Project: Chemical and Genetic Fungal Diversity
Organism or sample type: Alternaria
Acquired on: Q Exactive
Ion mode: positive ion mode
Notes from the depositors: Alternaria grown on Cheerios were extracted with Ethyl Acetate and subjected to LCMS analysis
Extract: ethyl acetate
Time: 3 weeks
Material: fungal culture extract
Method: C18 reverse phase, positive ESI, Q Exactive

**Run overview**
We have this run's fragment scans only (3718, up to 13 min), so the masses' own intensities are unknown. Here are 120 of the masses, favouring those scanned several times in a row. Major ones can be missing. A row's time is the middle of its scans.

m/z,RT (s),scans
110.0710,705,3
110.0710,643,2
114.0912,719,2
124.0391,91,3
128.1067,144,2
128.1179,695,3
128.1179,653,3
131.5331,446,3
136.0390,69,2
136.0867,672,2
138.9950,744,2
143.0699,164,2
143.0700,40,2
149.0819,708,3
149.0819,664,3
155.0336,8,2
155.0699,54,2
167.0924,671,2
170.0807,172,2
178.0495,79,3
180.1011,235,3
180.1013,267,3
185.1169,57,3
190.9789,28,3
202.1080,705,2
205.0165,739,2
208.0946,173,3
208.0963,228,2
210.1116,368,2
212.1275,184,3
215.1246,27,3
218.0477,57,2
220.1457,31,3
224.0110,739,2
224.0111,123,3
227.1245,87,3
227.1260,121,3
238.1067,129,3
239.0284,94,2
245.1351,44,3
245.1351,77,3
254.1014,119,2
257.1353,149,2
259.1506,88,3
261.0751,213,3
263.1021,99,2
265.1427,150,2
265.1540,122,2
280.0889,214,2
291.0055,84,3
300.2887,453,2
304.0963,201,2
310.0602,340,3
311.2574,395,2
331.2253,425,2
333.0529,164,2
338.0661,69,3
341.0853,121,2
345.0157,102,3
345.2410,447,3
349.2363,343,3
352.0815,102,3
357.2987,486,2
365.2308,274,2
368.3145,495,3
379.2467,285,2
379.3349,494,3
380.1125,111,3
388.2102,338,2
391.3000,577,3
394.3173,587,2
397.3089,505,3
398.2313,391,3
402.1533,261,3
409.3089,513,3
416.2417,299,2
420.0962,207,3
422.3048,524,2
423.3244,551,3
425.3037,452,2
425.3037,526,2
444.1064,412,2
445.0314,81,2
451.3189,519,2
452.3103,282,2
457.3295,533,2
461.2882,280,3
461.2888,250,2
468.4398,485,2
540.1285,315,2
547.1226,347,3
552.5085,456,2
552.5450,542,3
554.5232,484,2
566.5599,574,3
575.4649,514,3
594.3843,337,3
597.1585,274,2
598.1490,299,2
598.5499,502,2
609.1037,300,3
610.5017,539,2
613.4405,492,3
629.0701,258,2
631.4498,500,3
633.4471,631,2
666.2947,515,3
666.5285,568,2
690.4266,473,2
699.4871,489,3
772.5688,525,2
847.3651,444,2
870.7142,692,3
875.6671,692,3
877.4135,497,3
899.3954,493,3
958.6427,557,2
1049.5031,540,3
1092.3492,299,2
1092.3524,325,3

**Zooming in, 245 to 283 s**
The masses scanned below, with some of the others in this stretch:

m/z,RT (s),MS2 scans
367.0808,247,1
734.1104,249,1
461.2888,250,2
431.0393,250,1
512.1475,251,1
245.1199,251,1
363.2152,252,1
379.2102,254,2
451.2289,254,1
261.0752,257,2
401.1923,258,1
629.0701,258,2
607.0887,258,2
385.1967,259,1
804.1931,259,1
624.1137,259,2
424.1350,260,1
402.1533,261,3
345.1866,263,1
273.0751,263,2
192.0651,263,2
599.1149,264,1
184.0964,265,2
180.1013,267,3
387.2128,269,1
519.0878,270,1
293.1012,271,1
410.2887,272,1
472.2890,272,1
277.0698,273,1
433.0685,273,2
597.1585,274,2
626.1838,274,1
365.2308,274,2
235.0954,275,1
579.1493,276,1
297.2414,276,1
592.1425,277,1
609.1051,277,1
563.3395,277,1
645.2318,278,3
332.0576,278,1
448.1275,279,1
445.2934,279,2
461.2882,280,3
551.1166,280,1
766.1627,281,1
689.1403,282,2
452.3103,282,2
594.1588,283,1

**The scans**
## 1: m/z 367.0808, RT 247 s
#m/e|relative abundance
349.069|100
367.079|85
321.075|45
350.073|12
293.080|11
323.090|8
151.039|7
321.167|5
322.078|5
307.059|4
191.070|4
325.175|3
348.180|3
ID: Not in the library, but it fragments like Tetracenomycin B3 (COc1cc(O)c2c(c1)C(=O)c1cc3cc(O)c(C(=O)O)c(C)c3c(O)c1C2=O) offset by -27.9949 = -CO. Formula C20H14O7, [M+H]+. The link is tentative.
Fragment ions: 367.079 = C20H15O7+ (precursor) | 349.069 = C20H13O6+ loss of H2O | 321.075 = C19H13O5+ loss of CH2O2 | 293.080 = C18H13O4+ loss of C2H2O3 | 151.039 = C8H7O3+

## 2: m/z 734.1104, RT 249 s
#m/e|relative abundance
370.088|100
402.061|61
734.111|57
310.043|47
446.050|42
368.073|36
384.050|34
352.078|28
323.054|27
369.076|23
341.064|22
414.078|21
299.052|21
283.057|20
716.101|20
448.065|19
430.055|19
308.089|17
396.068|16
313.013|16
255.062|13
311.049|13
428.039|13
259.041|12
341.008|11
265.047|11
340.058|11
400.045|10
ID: Level 4: C31H29NO18P+.
Fragment ions: 734.111 = C31H29NO18P+ (precursor) | 716.101 = C31H27NO17P+ loss of H2O | 448.065 = C23H14NO9+ | 446.050 = C23H12NO9+ | 430.055 = C23H12NO8+ | 402.061 = C22H12NO7+ | 396.068 = C13H19NO11P+ | 368.073 = C12H19NO10P+ | 352.078 = C12H19NO9P+ | 341.064 = C18H13O7+ | 340.058 = C14H15NO7P+ | 323.054 = C18H11O6+ | 310.043 = C10H15O9P+• | 308.089 = C11H19NO7P+ | 299.052 = C9H16O9P+ | 283.057 = C9H16O8P+ | 265.047 = C9H14O7P+ | 255.062 = C8H16O7P+

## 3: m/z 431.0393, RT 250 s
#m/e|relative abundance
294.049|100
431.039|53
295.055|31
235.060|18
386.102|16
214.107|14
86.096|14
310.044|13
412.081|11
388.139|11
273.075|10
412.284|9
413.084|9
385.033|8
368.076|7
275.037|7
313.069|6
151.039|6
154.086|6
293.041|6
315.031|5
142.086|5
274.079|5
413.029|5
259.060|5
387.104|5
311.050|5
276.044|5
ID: Candidate ion formulas, none certain: C15H17N2O9P2+ 0.15. By mass alone: 154.086 C8H12NO2+, 142.086 C7H12NO2+, 86.096 C5H12N+.

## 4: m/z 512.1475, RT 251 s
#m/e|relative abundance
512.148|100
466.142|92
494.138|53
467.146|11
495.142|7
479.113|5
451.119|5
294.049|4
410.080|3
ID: Best formula C23H19F2N7O5 as [M+H]+; not identified further.
Fragment ions: 512.148 = C23H20F2N7O5+ (precursor) | 494.138 = C23H18F2N7O4+ loss of H2O | 466.142 = C22H18F2N7O3+ loss of CH2O2

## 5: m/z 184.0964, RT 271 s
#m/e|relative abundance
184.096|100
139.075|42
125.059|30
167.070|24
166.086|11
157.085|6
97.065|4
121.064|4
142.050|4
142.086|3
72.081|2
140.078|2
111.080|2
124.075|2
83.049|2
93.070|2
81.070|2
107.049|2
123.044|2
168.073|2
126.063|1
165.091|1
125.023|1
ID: Ion C9H14NO3+, likely [M+H]+ of C9H13NO3; structure open. (p = 0.93).
Fragment ions: 184.096 = C9H14NO3+ (precursor) | 167.070 = C9H11O3+ loss of NH3 | 166.086 = C9H12NO2+ loss of H2O | 157.085 = C8H13O3+ loss of HCN | 142.086 = C7H12NO2+ loss of C2H2O | 142.050 = C6H8NO3+ loss of C3H6 | 139.075 = C8H11O2+ loss of CH3NO | 125.059 = C7H9O2+ loss of C2H5NO | 124.075 = C7H10NO+ loss of C2H4O2 | 121.064 = C8H9O+ loss of CH5NO2 | 111.080 = C7H11O+ loss of C2H3NO2 | 97.065 = C6H9O+ loss of C3H5NO2 | 93.070 = C7H9+ loss of C2H5NO3 | 83.049 = C5H7O+ | 81.070 = C6H9+ | 72.081 = C4H10N+
Possible structures for C9H13NO3 [M+H]+ (probability): 0.15 3-Aipta, CC(=O)C1=C(O)C(C(C)C)NC1=O | 0.85 not listed

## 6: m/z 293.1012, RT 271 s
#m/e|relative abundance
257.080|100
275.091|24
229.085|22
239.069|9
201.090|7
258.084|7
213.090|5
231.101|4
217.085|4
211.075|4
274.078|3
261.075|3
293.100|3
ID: Putatively Altenuene (C15H16O6, [M+H]+): COc1cc(O)c2c(c1)C1=CC(O)C(O)CC1(C)OC2=O. (Organoheterocyclic compounds > Benzopyrans).
Fragment ions: 293.100 = C15H17O6+ (precursor) | 275.091 = C15H15O5+ loss of H2O | 257.080 = C15H13O4+ loss of 2 H2O | 239.069 = C15H11O3+ loss of 3 H2O | 231.101 = C14H15O3+ loss of CH2O3 | 229.085 = C14H13O3+ loss of CH2O2 + H2O | 213.090 = C14H13O2+ loss of CH4O4 | 211.075 = C14H11O2+ | 201.090 = C13H13O2+ loss of C2H4O4

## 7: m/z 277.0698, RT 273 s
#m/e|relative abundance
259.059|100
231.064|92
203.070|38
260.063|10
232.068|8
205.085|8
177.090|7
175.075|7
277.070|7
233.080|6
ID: Ion C14H13O6+, likely [M+H]+ of C14H12O6; structure open. (p = 0.91).
Fragment ions: 277.070 = C14H13O6+ (precursor) | 259.059 = C14H11O5+ loss of H2O | 233.080 = C13H13O4+ loss of CO2 | 231.064 = C13H11O4+ loss of CH2O2 | 205.085 = C12H13O3+ loss of C2O3 | 203.070 = C12H11O3+ loss of C2H2O3 | 177.090 = C11H13O2+ loss of C3O4 | 175.075 = C11H11O2+

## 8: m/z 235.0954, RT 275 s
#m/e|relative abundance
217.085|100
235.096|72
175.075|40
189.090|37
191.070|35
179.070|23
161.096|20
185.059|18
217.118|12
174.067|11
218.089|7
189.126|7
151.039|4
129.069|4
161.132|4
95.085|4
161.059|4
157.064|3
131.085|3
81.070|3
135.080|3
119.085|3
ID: Ion C13H15O4+, likely [M+H]+ of C13H14O4; structure open. (p = 0.83).
Fragment ions: 235.096 = C13H15O4+ (precursor) | 217.085 = C13H13O3+ loss of H2O | 191.070 = C11H11O3+ loss of C2H4O | 189.090 = C12H13O2+ loss of CH2O2 | 185.059 = C12H9O2+ | 179.070 = C10H11O3+ loss of C3H4O | 175.075 = C11H11O2+ loss of C2H4O2 | 174.067 = C11H10O2+• | 161.096 = C11H13O+ loss of C2H2O3

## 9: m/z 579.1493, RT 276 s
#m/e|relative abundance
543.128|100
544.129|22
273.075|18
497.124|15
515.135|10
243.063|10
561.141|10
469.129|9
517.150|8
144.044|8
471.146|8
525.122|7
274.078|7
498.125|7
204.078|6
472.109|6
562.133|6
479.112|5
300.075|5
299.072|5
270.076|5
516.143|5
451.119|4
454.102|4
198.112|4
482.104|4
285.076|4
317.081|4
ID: Tentative composition C30H27O12+. (p = 0.56).
Fragment ions: 543.128 = C30H23O10+ loss of 2 H2O | 479.112 = C29H19O7+ | 273.075 = C15H13O5+

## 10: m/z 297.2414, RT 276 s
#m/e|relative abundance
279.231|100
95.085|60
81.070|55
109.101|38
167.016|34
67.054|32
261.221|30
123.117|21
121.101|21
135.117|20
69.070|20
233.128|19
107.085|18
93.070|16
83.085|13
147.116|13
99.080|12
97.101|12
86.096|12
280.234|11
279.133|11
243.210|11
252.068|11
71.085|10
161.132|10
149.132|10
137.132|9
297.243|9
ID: Precursor loses H2O to 279.231, 2 H2O to 261.221, 3 H2O to 243.210. By mass alone: 149.132 C11H17+, 137.132 C10H17+, 135.117 C10H15+, 123.117 C9H15+, 121.101 C9H13+, 109.101 C8H13+, 107.085 C8H11+, 99.080 C6H11O+, 97.101 C7H13+, 95.085 C7H11+, 93.070 C7H9+, 86.096 C5H12N+, 83.085 C6H11+, 81.070 C6H9+, 71.085 C5H11+, 69.070 C5H9+, 67.054 C5H7+.

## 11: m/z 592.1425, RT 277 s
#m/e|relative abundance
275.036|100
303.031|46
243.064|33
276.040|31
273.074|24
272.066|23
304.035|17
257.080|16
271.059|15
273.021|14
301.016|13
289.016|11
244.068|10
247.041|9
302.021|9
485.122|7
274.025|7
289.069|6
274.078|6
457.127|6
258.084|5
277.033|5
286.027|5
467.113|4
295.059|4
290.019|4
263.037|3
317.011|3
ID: Tentative composition C30H26NO12+. (p = 0.76).
Fragment ions: 485.122 = C28H21O8+ | 467.113 = C28H19O7+ | 457.127 = C27H21O7+ | 277.033 = C13H9O7+ | 272.066 = C15H12O5+• | 271.059 = C15H11O5+ | 257.080 = C15H13O4+ | 243.064 = C14H11O4+

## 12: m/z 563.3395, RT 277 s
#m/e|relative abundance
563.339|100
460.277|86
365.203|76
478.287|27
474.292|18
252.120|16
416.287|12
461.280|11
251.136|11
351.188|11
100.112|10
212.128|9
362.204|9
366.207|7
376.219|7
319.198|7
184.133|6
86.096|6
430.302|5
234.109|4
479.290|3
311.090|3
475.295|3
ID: Ion C27H48N4NaO7+, likely [M+Na]+ of C27H48N4O7; structure open. (p = 0.81).
Fragment ions: 563.339 = C27H48N4NaO7+ (precursor) | 478.287 = C23H41N3NaO6+ loss of C4H7NO | 474.292 = C24H41N3NaO5+ loss of C3H7NO2 | 460.277 = C23H39N3NaO5+ | 430.302 = C23H41N3NaO3+ | 416.287 = C22H39N3NaO3+ | 376.219 = C18H31N3NaO4+ | 362.204 = C17H29N3NaO4+ | 252.120 = C11H19NNaO4+ | 251.136 = C11H20N2NaO3+ | 234.109 = C11H17NNaO3+ | 212.128 = C11H18NO3+ | 184.133 = C10H18NO2+ | 100.112 = C6H14N+ | 86.096 = C5H12N+

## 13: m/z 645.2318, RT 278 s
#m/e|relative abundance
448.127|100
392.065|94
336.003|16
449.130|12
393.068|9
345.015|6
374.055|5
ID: Tentative composition C33H39O13+. The selected precursor is its M+2 isotope peak.

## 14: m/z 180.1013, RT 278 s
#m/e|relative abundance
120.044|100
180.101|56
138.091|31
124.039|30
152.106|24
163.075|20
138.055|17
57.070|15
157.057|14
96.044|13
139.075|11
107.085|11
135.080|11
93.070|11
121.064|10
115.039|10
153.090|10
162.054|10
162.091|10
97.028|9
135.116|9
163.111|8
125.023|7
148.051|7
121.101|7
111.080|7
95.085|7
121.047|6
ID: Tentative composition C10H14NO2+. (p = 0.87).
Fragment ions: 180.101 = C10H14NO2+ (precursor) | 163.075 = C10H11O2+ loss of NH3 | 162.091 = C10H12NO+ loss of H2O | 153.090 = C9H13O2+ loss of HCN | 152.106 = C9H14NO+ loss of CO | 139.075 = C8H11O2+ loss of C2H3N | 138.091 = C8H12NO+ loss of C2H2O | 138.055 = C7H8NO2+ loss of C3H6 | 135.080 = C9H11O+ loss of CH3NO | 124.039 = C6H6NO2+ loss of C4H8 | 121.101 = C9H13+ loss of CHNO2 | 121.064 = C8H9O+ loss of C2H5NO | 120.044 = C7H6NO+ loss of C3H8O | 111.080 = C7H11O+ loss of C3H3NO | 107.085 = C8H11+ loss of C2H3NO2 | 97.028 = C5H5O2+ loss of C5H9N | 96.044 = C5H6NO+ loss of C5H8O | 95.085 = C7H11+ loss of C3H3NO2 | 93.070 = C7H9+ loss of C3H5NO2 | 57.070 = C4H9+

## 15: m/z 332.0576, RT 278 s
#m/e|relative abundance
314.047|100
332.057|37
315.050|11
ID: Tentative composition C16H14NO5S+. (p = 0.51).
Fragment ions: 332.057 = C16H14NO5S+ (precursor) | 314.047 = C16H12NO4S+ loss of H2O
Possible structures for C16H13NO5S [M+H]+ (probability): 0.17 Altenusinoide B, COc1cc(O)c(C(=O)O)c(-c2cc(O)c3ncsc3c2C)c1 | 0.10 Altenusinoide A, COc1cc(O)c(C(=O)O)c(-c2c(C)cc(O)c3ncsc23)c1 | 0.73 not listed

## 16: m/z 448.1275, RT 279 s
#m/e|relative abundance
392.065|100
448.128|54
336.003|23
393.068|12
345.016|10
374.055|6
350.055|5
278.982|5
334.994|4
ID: Likely metal adduct ion. (p = 0.50)

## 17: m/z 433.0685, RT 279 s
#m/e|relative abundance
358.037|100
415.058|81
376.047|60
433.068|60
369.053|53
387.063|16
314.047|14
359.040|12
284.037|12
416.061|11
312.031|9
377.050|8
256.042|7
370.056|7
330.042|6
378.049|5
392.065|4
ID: Reads as iron adduct ion (FeC18H21N2O7+). (p = 0.57)

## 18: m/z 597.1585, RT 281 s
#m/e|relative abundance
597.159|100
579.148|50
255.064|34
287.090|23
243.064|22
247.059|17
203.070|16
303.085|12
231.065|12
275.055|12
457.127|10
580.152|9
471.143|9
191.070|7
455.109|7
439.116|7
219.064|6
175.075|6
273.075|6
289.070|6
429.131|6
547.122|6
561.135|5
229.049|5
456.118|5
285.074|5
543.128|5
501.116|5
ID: Ion formula C30H29O13+; adduct and structure open. (p = 0.93).
Fragment ions: 597.159 = C30H29O13+ (precursor) | 579.148 = C30H27O12+ loss of H2O | 547.122 = C29H23O11+ | 543.128 = C30H23O10+ loss of 3 H2O | 501.116 = C28H21O9+ | 471.143 = C28H23O7+ | 457.127 = C27H21O7+ | 456.118 = C27H20O7+• | 439.116 = C27H19O6+ | 429.131 = C26H21O6+ | 303.085 = C16H15O6+ | 289.070 = C15H13O6+ | 287.090 = C16H15O5+ | 285.074 = C16H13O5+ | 275.055 = C14H11O6+ | 273.075 = C15H13O5+ | 255.064 = C15H11O4+ | 247.059 = C13H11O5+ | 243.064 = C14H11O4+ | 231.065 = C13H11O4+ | 229.049 = C13H9O4+ | 219.064 = C12H11O4+ | 203.070 = C12H11O3+ | 191.070 = C11H11O3+ | 175.075 = C11H11O2+

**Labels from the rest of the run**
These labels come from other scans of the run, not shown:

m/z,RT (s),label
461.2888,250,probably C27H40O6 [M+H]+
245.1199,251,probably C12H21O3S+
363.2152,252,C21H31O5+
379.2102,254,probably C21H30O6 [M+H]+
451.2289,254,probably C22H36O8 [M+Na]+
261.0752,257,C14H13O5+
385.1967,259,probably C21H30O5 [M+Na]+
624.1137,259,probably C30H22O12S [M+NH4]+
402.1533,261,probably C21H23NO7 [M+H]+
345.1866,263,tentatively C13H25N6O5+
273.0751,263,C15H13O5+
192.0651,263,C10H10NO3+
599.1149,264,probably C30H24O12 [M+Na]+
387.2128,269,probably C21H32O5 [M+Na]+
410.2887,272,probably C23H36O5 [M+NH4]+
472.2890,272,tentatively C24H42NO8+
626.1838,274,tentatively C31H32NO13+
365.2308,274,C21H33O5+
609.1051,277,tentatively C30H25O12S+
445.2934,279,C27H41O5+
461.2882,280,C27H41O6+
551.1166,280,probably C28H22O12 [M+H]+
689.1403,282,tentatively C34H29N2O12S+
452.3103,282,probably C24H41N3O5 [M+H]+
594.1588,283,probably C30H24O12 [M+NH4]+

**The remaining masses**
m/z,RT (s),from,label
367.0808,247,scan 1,probably C20H14O7 [M+H]+
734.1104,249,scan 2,C31H29NO18P+
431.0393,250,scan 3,unlabelled
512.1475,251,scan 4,probably C23H19F2N7O5 [M+H]+
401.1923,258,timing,probably [M+Na]+ of the molecule that gives 379.2102 (C21H30O6)
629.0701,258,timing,probably [M+Na]+ of the molecule that gives 624.1137 (C30H22O12S)
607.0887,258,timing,probably [M+H]+ of the molecule that gives 624.1137 (C30H22O12S)
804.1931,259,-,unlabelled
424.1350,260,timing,probably [M+Na]+ of the molecule that gives 402.1533 (C21H23NO7)
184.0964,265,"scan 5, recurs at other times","probably C9H13NO3 [M+H]+ (perhaps background, or a peak's tail)"
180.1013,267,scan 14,tentatively C10H14NO2+
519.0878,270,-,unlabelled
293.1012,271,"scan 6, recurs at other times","putatively Altenuene, C15H16O6 [M+H]+ (perhaps background, or a peak's tail)"
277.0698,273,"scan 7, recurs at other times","probably C14H12O6 [M+H]+ (perhaps background, or a peak's tail)"
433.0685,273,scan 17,probably an iron adduct ion
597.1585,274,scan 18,C30H29O13+
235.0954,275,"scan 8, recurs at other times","probably C13H14O4 [M+H]+ (perhaps background, or a peak's tail)"
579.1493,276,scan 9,tentatively C30H27O12+
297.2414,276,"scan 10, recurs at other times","unlabelled (perhaps background, or a peak's tail)"
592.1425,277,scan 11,tentatively C30H26NO12+
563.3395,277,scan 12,probably C27H48N4O7 [M+Na]+
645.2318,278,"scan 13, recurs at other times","perhaps an isotope peak of C33H39O13+ (perhaps background, or a peak's tail)"
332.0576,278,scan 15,tentatively C16H14NO5S+
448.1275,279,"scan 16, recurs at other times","probably a metal adduct ion (perhaps background, or a peak's tail)"
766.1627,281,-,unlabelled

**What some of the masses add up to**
- At 254 s, 2 masses probably come from one molecule, C21H30O6: 379.2102 [M+H]+ and 401.1923 [M+Na]+.
- At 259 s, 3 masses probably come from one molecule, C30H22O12S: 624.1137 [M+NH4]+, 607.0887 [M+H]+ and 629.0701 [M+Na]+.
- At 261 s, 2 masses probably come from one molecule, C21H23NO7: 402.1533 [M+H]+ and 424.1350 [M+Na]+.